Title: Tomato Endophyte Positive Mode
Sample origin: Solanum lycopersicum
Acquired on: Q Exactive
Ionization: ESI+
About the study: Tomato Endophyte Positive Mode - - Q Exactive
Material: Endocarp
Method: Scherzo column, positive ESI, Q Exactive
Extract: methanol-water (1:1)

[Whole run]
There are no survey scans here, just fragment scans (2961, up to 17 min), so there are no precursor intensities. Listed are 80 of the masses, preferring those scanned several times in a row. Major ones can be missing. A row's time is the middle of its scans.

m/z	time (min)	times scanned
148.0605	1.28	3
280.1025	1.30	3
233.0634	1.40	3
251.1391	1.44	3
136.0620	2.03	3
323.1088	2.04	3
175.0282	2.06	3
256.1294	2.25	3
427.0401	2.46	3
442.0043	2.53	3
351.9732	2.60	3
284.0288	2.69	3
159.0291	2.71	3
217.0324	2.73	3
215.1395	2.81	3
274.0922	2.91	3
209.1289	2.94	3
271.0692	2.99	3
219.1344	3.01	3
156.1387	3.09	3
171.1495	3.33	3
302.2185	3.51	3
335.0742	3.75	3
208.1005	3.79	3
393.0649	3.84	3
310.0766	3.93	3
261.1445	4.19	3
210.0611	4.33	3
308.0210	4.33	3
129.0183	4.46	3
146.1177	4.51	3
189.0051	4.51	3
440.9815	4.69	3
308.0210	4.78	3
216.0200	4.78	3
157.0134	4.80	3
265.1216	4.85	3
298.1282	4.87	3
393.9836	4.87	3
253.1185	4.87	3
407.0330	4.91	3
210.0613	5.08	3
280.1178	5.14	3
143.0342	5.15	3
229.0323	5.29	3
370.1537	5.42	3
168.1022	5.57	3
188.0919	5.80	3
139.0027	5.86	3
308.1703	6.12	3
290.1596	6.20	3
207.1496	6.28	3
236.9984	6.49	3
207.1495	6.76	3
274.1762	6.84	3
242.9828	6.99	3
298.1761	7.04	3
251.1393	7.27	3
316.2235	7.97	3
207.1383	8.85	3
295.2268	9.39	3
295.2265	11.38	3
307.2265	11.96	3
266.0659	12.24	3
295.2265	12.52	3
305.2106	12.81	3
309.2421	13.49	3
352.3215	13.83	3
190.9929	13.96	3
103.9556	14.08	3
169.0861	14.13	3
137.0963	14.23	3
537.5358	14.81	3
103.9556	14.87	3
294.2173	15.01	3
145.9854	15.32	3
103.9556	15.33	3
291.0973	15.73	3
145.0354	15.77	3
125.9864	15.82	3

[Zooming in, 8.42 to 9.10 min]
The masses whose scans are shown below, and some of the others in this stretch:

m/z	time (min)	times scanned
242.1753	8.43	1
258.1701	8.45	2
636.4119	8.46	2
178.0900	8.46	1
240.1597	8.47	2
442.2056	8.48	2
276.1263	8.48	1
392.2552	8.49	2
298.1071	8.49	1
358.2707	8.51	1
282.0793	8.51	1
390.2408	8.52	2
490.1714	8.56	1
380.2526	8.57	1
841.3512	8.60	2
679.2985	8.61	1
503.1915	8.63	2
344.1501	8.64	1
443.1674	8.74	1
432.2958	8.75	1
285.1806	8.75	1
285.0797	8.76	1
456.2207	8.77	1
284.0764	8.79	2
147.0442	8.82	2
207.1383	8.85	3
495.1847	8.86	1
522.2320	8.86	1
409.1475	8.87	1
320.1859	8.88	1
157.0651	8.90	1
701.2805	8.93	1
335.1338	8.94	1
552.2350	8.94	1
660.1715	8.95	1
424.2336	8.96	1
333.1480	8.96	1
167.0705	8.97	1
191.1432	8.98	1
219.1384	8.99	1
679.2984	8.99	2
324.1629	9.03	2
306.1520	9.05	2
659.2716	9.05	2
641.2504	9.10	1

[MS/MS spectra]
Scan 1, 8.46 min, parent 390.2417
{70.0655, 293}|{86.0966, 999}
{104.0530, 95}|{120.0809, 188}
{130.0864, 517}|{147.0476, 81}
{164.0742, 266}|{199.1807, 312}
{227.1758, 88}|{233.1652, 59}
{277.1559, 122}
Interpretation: C18H36N3O4S+; most likely C18H35N3O4S as [M+H]+. No structure assigned. (p = 0.86).
Peaks: 227.1758 C12H23N2O2+ | 199.1807 C11H23N2O+ | 164.0742 C6H14NO2S+ | 147.0476 C6H11O2S+ | 130.0864 C6H12NO2+ | 120.0809 C8H10N+ | 104.0530 C4H10NS+ | 86.0966 C5H12N+ | 70.0655 C4H8N+

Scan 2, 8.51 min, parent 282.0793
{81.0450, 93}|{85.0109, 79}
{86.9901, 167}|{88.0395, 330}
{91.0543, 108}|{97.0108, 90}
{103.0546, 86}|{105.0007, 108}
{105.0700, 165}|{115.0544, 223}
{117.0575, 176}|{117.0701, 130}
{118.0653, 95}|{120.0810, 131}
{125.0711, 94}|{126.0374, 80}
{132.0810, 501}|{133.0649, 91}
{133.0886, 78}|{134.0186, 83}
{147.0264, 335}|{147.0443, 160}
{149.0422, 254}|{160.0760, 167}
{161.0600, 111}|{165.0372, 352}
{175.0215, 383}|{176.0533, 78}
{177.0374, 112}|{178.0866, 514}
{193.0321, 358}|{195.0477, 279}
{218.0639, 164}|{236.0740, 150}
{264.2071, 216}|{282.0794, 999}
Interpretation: Tentative composition C13H16NO4S+. (p = 0.78).
Peaks: 282.0794 precursor | 236.0740 C12H14NO2S+ | 218.0639 C12H12NOS+ | 195.0477 C10H11O2S+ | 193.0321 C10H9O2S+ | 178.0866 C10H12NO2+ | 177.0374 C10H9OS+ | 176.0533 C10H10NS+ | 175.0215 C10H7OS+ | 165.0372 C9H9OS+ | 161.0600 C10H9O2+ | 160.0760 C10H10NO+ | 149.0422 C9H9S+ | 147.0443 C9H7O2+ | 147.0264 C9H7S+ | 134.0186 C8H6S+• | 133.0886 C9H11N+• | 133.0649 C9H9O+ | 132.0810 C9H10N+ | 126.0374 C6H8NS+ | 120.0810 C8H10N+ | 118.0653 C8H8N+ | 117.0701 C9H9+ | 117.0575 C8H7N+• | 115.0544 C9H7+ | 105.0700 C8H9+ | 105.0007 C3H5O2S+ | 103.0546 C8H7+ | 97.0108 C5H5S+ | 91.0543 C7H7+ | 88.0395 C3H6NO2+ | 86.9901 C3H3OS+ | 85.0109 C4H5S+

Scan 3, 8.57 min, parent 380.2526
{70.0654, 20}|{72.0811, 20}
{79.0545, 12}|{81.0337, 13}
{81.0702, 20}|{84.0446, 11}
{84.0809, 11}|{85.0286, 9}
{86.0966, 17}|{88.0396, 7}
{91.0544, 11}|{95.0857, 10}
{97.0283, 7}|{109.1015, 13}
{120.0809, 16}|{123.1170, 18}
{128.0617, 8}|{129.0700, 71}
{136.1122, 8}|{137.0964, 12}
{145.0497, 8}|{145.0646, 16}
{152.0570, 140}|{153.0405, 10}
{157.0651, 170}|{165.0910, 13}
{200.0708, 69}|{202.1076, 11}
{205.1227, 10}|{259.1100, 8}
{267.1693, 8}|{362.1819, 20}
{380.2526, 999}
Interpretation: C18H35N3NaO4+; most likely C18H35N3O4 as [M+Na]+. No structure assigned. (p = 0.85). Class: Polypeptides. Another ion of the same compound would help confirm this.
Peaks: 380.2526 precursor | 267.1693 C12H24N2NaO3+ | 205.1227 C13H17O2+ | 202.1076 C9H16NO4+ | 165.0910 C10H13O2+ | 157.0651 C11H9O+ | 145.0646 C10H9O+ | 145.0497 C6H9O4+ | 137.0964 C9H13O+ | 136.1122 C9H14N+ | 129.0700 C10H9+ | 123.1170 C9H15+ | 120.0809 C8H10N+ | 109.1015 C8H13+ | 97.0283 C5H5O2+ | 95.0857 C7H11+ | 91.0544 C7H7+ | 88.0396 C3H6NO2+ | 86.0966 C5H12N+ | 85.0286 C4H5O2+ | 84.0809 C5H10N+ | 84.0446 C4H6NO+ | 81.0702 C6H9+ | 81.0337 C5H5O+ | 79.0545 C6H7+ | 72.0811 C4H10N+ | 70.0654 C4H8N+

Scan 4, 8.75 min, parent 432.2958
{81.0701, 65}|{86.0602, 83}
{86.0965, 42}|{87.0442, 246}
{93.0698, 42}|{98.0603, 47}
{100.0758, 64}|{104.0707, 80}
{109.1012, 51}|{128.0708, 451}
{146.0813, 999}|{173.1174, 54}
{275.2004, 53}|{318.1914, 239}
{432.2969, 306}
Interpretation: Tentative composition C22H42NO7+. (p = 0.76).
Peaks: 432.2969 precursor | 318.1914 C15H28NO6+ | 173.1174 C9H17O3+ | 146.0813 C6H12NO3+ | 128.0708 C6H10NO2+ | 109.1012 C8H13+ | 104.0707 C4H10NO2+ | 100.0758 C5H10NO+ | 98.0603 C5H8NO+ | 93.0698 C7H9+ | 87.0442 C4H7O2+ | 86.0965 C5H12N+ | 86.0602 C4H8NO+ | 81.0701 C6H9+

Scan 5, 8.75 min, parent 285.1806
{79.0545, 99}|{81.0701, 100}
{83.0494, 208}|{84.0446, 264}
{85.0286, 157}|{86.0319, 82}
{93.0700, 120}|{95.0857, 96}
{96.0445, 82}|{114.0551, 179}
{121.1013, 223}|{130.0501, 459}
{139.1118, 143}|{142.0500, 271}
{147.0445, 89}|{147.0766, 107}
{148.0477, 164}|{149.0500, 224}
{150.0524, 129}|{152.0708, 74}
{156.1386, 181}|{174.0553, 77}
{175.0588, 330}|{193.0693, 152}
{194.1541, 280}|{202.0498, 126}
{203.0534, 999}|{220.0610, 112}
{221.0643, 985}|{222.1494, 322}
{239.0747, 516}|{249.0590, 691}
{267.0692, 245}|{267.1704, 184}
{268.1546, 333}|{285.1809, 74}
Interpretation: Composition C14H25N2O4+; not identified further. This scan alone may not settle the call. Much of the strong signal is not assigned to this ion.

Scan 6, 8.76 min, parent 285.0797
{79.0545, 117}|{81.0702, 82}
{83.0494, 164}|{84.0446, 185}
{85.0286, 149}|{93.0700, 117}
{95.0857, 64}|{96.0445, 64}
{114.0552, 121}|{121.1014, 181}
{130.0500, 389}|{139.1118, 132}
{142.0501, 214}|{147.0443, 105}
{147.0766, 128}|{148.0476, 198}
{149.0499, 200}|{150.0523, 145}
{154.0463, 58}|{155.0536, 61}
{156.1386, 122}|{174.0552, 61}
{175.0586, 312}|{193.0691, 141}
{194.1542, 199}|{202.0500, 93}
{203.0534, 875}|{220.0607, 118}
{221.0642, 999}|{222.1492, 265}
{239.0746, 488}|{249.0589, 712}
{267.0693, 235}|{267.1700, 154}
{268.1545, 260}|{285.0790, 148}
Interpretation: Composition C12H14NO7+; not identified further. What was isolated is the M+1 isotope of that ion.

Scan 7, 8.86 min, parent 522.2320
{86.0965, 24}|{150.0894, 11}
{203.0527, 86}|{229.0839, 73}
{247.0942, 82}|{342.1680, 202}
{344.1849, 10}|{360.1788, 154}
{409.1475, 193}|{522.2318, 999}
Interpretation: C24H37NNaO10+; most likely C24H37NO10 as [M+Na]+. No structure assigned. (p = 0.90).
Peaks: 522.2318 precursor | 409.1475 C18H26NaO9+ | 360.1788 C18H27NNaO5+ | 342.1680 C18H25NNaO4+ | 247.0942 C12H16NaO4+ | 229.0839 C12H14NaO3+ | 203.0527 C6H12NaO6+ | 150.0894 C7H13NNaO+ | 86.0965 C5H12N+

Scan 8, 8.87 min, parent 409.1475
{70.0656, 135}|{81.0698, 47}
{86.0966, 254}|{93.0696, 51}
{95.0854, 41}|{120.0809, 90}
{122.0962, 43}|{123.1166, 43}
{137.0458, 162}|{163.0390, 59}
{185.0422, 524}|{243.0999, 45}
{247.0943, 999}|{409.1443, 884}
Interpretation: Tentative formulas, best first: C16H21N6O7+, score 0.15. Neutral losses: C6H10O5 to 247.0943. Small ions: 137.0458 C5H5N4O+, 120.0809 C8H10N+, 93.0696 C7H9+, 86.0966 C5H12N+, 70.0656 C4H8N+. Often a marker: 86.0966 (leucine or isoleucine immonium); isomers are possible.

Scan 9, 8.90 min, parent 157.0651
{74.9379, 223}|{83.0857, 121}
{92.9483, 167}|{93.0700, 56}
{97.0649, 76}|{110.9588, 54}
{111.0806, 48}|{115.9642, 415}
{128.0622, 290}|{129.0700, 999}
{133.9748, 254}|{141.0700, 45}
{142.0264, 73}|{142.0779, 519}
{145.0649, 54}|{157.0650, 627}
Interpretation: Composition C11H9O+; not identified further.

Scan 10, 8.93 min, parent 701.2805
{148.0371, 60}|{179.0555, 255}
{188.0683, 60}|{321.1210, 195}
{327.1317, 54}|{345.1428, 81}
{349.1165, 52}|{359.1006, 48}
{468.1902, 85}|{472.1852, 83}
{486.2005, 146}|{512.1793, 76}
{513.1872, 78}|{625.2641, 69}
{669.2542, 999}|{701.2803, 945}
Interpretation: C35H42N4NaO10+; most likely C35H42N4O10 as [M+Na]+. No structure assigned. (p = 0.96). Class: Tetrapyrroles and derivatives.
Peaks: 701.2803 precursor | 669.2542 C34H38N4NaO9+ | 512.1793 C27H27N3NaO6+ | 486.2005 C26H29N3NaO5+ | 472.1852 C25H27N3NaO5+ | 468.1902 C26H27N3NaO4+ | 349.1165 C18H18N2NaO4+ | 345.1428 C16H22N2NaO5+ | 188.0683 C9H11NNaO2+ | 179.0555 C6H11O6+ | 148.0371 C6H7NNaO2+
Structure candidates for C35H42N4O10 [M+Na]+, most likely first: Hv-NCC-1, COC(=O)C1C(=O)c2c([nH]c(Cc3[nH]c(C=O)c(C)c3CCO)c2C)C1c1[nH]c(CC2NC(=O)C(C(O)CO)=C2C)c(C)c1CCC(=O)O: 40% | none of these: 60%

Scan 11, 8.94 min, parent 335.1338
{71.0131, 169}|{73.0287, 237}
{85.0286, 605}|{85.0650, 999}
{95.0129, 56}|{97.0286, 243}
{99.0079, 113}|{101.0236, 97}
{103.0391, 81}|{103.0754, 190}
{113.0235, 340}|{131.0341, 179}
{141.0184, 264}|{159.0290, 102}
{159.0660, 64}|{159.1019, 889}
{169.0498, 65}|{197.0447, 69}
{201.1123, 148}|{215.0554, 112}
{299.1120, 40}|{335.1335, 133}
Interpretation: Composition C14H23O9+; not identified further. (p = 0.98).
Peaks: 335.1335 precursor | 299.1120 C14H19O7+ | 215.0554 C9H11O6+ | 201.1123 C10H17O4+ | 169.0498 C8H9O4+ | 159.1019 C8H15O3+ | 159.0660 C7H11O4+ | 159.0290 C6H7O5+ | 141.0184 C6H5O4+ | 131.0341 C5H7O4+ | 113.0235 C5H5O3+ | 103.0754 C5H11O2+ | 103.0391 C4H7O3+ | 101.0236 C4H5O3+ | 99.0079 C4H3O3+ | 97.0286 C5H5O2+ | 95.0129 C5H3O2+ | 85.0650 C5H9O+ | 85.0286 C4H5O2+ | 73.0287 C3H5O2+ | 71.0131 C3H3O2+

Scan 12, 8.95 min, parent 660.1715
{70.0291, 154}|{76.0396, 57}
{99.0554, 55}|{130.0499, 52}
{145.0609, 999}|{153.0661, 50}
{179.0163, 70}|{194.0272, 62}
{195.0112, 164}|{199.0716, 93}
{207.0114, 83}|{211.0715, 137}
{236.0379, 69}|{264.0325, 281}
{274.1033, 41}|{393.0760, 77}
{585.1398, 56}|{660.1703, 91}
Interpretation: C26H34N3O15S+; most likely C26H33N3O15S as [M+H]+. No structure assigned. (p = 0.88). Class: Carboxylic acids and derivatives.
Peaks: 660.1703 precursor | 585.1398 C24H29N2O13S+ | 393.0760 C17H17N2O7S+ | 274.1033 C10H16N3O6+ | 236.0379 C11H10NO3S+ | 211.0715 C9H11N2O4+ | 207.0114 C10H7O3S+ | 199.0716 C8H11N2O4+ | 195.0112 C9H7O3S+ | 194.0272 C9H8NO2S+ | 179.0163 C9H7O2S+ | 153.0661 C7H9N2O2+ | 145.0609 C5H9N2O3+ | 130.0499 C5H8NO3+ | 99.0554 C4H7N2O+ | 76.0396 C2H6NO2+ | 70.0291 C3H4NO+

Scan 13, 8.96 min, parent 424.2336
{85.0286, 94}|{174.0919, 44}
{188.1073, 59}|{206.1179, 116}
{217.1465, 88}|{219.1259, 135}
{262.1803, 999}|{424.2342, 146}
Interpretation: C22H34NO7+; most likely C22H33NO7 as [M+H]+. No structure assigned. (p = 0.92).
Peaks: 424.2342 precursor | 262.1803 C16H24NO2+ | 219.1259 C13H17NO2+• | 206.1179 C12H16NO2+ | 188.1073 C12H14NO+ | 174.0919 C11H12NO+ | 85.0286 C4H5O2+

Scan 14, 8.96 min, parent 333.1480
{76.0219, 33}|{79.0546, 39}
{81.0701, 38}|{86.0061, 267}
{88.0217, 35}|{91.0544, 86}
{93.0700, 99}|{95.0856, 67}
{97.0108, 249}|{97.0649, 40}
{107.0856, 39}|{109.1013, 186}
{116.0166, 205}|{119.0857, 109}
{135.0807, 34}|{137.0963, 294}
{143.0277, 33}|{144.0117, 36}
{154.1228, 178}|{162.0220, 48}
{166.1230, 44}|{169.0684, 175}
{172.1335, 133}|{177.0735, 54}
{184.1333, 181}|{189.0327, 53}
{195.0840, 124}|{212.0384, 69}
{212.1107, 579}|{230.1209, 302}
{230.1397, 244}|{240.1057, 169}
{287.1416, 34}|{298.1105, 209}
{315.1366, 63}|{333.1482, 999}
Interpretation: C14H25N2O5S+; most likely C14H24N2O5S as [M+H]+. No structure assigned. (p = 0.89). Class: Carboxylic acids and derivatives.
Peaks: 333.1482 precursor | 315.1366 C14H23N2O4S+ | 298.1105 C14H20NO4S+ | 240.1057 C12H18NO2S+ | 230.1397 C11H20NO4+ | 230.1209 C11H20NO2S+ | 212.1107 C11H18NOS+ | 195.0840 C11H15OS+ | 189.0327 C6H9N2O3S+ | 184.1333 C10H18NO2+ | 177.0735 C11H13S+ | 172.1335 C9H18NO2+ | 169.0684 C9H13OS+ | 166.1230 C10H16NO+ | 162.0220 C5H8NO3S+ | 154.1228 C9H16NO+ | 144.0117 C5H6NO2S+ | 143.0277 C5H7N2OS+ | 137.0963 C9H13O+ | 135.0807 C9H11O+ | 119.0857 C9H11+ | 116.0166 C4H6NOS+ | 109.1013 C8H13+ | 107.0856 C8H11+ | 97.0649 C6H9O+ | 97.0108 C5H5S+ | 95.0856 C7H11+ | 93.0700 C7H9+ | 91.0544 C7H7+ | 88.0217 C3H6NS+ | 86.0061 C3H4NS+ | 81.0701 C6H9+ | 79.0546 C6H7+ | 76.0219 C2H6NS+
Structure candidates for C14H24N2O5S [M+H]+, most likely first: O=C(O)CCCCCCCC1NC(C(=O)NCC(=O)O)CS1 (in silico): 17% | none of these: 83%

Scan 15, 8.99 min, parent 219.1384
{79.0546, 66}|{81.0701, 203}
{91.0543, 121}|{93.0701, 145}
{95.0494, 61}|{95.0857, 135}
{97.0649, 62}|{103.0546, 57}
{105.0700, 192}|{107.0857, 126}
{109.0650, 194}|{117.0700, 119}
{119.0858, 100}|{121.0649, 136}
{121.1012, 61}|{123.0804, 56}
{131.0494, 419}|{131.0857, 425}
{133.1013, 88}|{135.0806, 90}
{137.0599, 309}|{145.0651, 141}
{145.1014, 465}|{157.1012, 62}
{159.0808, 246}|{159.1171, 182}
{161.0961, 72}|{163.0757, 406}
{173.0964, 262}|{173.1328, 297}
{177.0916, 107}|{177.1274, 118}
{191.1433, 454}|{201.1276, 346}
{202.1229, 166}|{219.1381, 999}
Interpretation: Composition C14H19O2+; not identified further. (p = 1.00).
Peaks: 219.1381 precursor | 201.1276 C14H17O+ | 191.1433 C13H19O+ | 177.1274 C12H17O+ | 177.0916 C11H13O2+ | 173.1328 C13H17+ | 173.0964 C12H13O+ | 163.0757 C10H11O2+ | 161.0961 C11H13O+ | 159.1171 C12H15+ | 159.0808 C11H11O+ | 157.1012 C12H13+ | 145.1014 C11H13+ | 145.0651 C10H9O+ | 137.0599 C8H9O2+ | 135.0806 C9H11O+ | 133.1013 C10H13+ | 131.0857 C10H11+ | 131.0494 C9H7O+ | 123.0804 C8H11O+ | 121.1012 C9H13+ | 121.0649 C8H9O+ | 119.0858 C9H11+ | 117.0700 C9H9+ | 109.0650 C7H9O+ | 107.0857 C8H11+ | 105.0700 C8H9+ | 103.0546 C8H7+ | 97.0649 C6H9O+ | 95.0857 C7H11+ | 95.0494 C6H7O+ | 93.0701 C7H9+ | 91.0543 C7H7+ | 81.0701 C6H9+ | 79.0546 C6H7+

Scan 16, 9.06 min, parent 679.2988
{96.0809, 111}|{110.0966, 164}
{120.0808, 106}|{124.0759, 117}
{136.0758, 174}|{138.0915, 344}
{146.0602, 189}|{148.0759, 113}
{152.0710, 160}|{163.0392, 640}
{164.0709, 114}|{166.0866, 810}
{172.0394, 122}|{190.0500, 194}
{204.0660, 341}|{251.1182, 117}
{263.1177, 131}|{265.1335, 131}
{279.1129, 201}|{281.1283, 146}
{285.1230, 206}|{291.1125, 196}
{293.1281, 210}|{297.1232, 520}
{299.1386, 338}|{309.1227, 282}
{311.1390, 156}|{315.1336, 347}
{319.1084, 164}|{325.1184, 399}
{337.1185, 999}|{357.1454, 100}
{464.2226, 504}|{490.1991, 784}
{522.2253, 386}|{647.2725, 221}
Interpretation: Appears at about the same time as scan 10, and the two masses fit one molecule, C35H42N4O10, as [M+Na]+ there and [M+H]+ here. Tentatively Hv-NCC-1, COC(=O)C1C(=O)c2c([nH]c(Cc3[nH]c(C=O)c(C)c3CCO)c2C)C1c1[nH]c(CC2NC(=O)C(C(O)CO)=C2C)c(C)c1CCC(=O)O (C35H42N4O10, [M+H]+). (p = 0.58). Class: Tetrapyrroles and derivatives.
Peaks: 647.2725 C34H39N4O9+ | 522.2253 C28H32N3O7+ | 490.1991 C27H28N3O6+ | 464.2226 C31H30NO3+ | 357.1454 C19H21N2O5+ | 337.1185 C19H17N2O4+ | 325.1184 C18H17N2O4+ | 319.1084 C19H15N2O3+ | 315.1336 C17H19N2O4+ | 311.1390 C18H19N2O3+ | 309.1227 C18H17N2O3+ | 299.1386 C17H19N2O3+ | 297.1232 C17H17N2O3+ | 293.1281 C18H17N2O2+ | 291.1125 C18H15N2O2+ | 285.1230 C16H17N2O3+ | 281.1283 C17H17N2O2+ | 279.1129 C17H15N2O2+ | 265.1335 C17H17N2O+ | 263.1177 C17H15N2O+ | 251.1182 C16H15N2O+ | 204.0660 C11H10NO3+ | 190.0500 C10H8NO3+ | 172.0394 C10H6NO2+ | 166.0866 C9H12NO2+ | 164.0709 C9H10NO2+ | 163.0392 C9H7O3+ | 152.0710 C8H10NO2+ | 148.0759 C9H10NO+ | 146.0602 C9H8NO+ | 138.0915 C8H12NO+ | 136.0758 C8H10NO+ | 124.0759 C7H10NO+ | 120.0808 C8H10N+ | 110.0966 C7H12N+ | 96.0809 C6H10N+
Structure candidates for C35H42N4O10 [M+H]+, most likely first: Hv-NCC-1, COC(=O)C1C(=O)c2c([nH]c(Cc3[nH]c(C=O)c(C)c3CCO)c2C)C1c1[nH]c(CC2NC(=O)C(C(O)CO)=C2C)c(C)c1CCC(=O)O: 58% | none of these: 42%

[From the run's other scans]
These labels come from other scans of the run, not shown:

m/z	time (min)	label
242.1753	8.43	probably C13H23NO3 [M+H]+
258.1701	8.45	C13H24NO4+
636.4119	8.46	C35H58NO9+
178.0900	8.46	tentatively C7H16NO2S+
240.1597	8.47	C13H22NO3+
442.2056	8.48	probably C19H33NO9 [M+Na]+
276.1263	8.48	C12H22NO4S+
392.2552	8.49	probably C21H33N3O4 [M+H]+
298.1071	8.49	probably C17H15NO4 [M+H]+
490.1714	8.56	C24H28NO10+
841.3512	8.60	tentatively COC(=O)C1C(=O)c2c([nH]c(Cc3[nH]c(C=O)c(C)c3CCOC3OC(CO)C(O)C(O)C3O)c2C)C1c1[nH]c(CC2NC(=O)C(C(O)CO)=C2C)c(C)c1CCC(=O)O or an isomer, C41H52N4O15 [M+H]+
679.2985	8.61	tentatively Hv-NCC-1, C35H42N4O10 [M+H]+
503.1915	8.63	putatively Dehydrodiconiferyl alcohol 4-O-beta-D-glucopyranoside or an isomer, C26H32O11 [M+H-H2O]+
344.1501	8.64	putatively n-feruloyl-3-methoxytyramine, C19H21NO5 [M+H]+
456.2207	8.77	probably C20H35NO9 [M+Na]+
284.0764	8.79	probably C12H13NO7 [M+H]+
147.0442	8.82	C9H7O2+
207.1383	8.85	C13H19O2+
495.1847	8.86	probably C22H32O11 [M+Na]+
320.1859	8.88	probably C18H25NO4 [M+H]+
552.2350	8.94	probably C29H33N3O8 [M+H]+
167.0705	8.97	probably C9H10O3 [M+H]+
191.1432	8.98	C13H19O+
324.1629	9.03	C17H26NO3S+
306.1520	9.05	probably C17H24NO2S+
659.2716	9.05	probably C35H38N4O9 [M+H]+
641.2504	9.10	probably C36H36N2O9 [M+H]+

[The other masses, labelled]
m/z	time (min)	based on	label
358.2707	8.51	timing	probably [M+H]+ of the molecule that gives 380.2526 (C18H35N3O4)
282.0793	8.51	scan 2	tentatively C13H16NO4S+
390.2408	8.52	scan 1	probably C18H35N3O4S [M+H]+
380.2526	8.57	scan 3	probably C18H35N3O4 [M+Na]+
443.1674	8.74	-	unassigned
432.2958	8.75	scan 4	tentatively C22H42NO7+
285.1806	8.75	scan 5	probably C14H25N2O4+ (the spectrum may be mixed)
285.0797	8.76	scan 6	perhaps an isotope peak of C12H14NO7+
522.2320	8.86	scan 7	probably C24H37NO10 [M+Na]+
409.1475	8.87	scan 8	unassigned
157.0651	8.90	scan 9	probably C11H9O+
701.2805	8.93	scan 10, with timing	probably [M+Na]+ of the molecule that gives 679.2984 (tentatively Hv-NCC-1)
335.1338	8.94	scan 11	C14H23O9+
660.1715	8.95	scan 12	probably C26H33N3O15S [M+H]+
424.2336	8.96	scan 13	probably C22H33NO7 [M+H]+
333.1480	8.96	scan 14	probably C14H24N2O5S [M+H]+
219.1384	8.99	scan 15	C14H19O2+
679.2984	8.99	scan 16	tentatively Hv-NCC-1, C35H42N4O10 [M+H]+

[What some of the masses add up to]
- At 8.57 min, 2 masses probably come from one molecule, C18H35N3O4: 380.2526 [M+Na]+ and 358.2707 [M+H]+.
- At 8.99 min, 2 masses probably come from one molecule, tentatively Hv-NCC-1 (C35H42N4O10): 679.2984 [M+H]+ and 701.2805 [M+Na]+.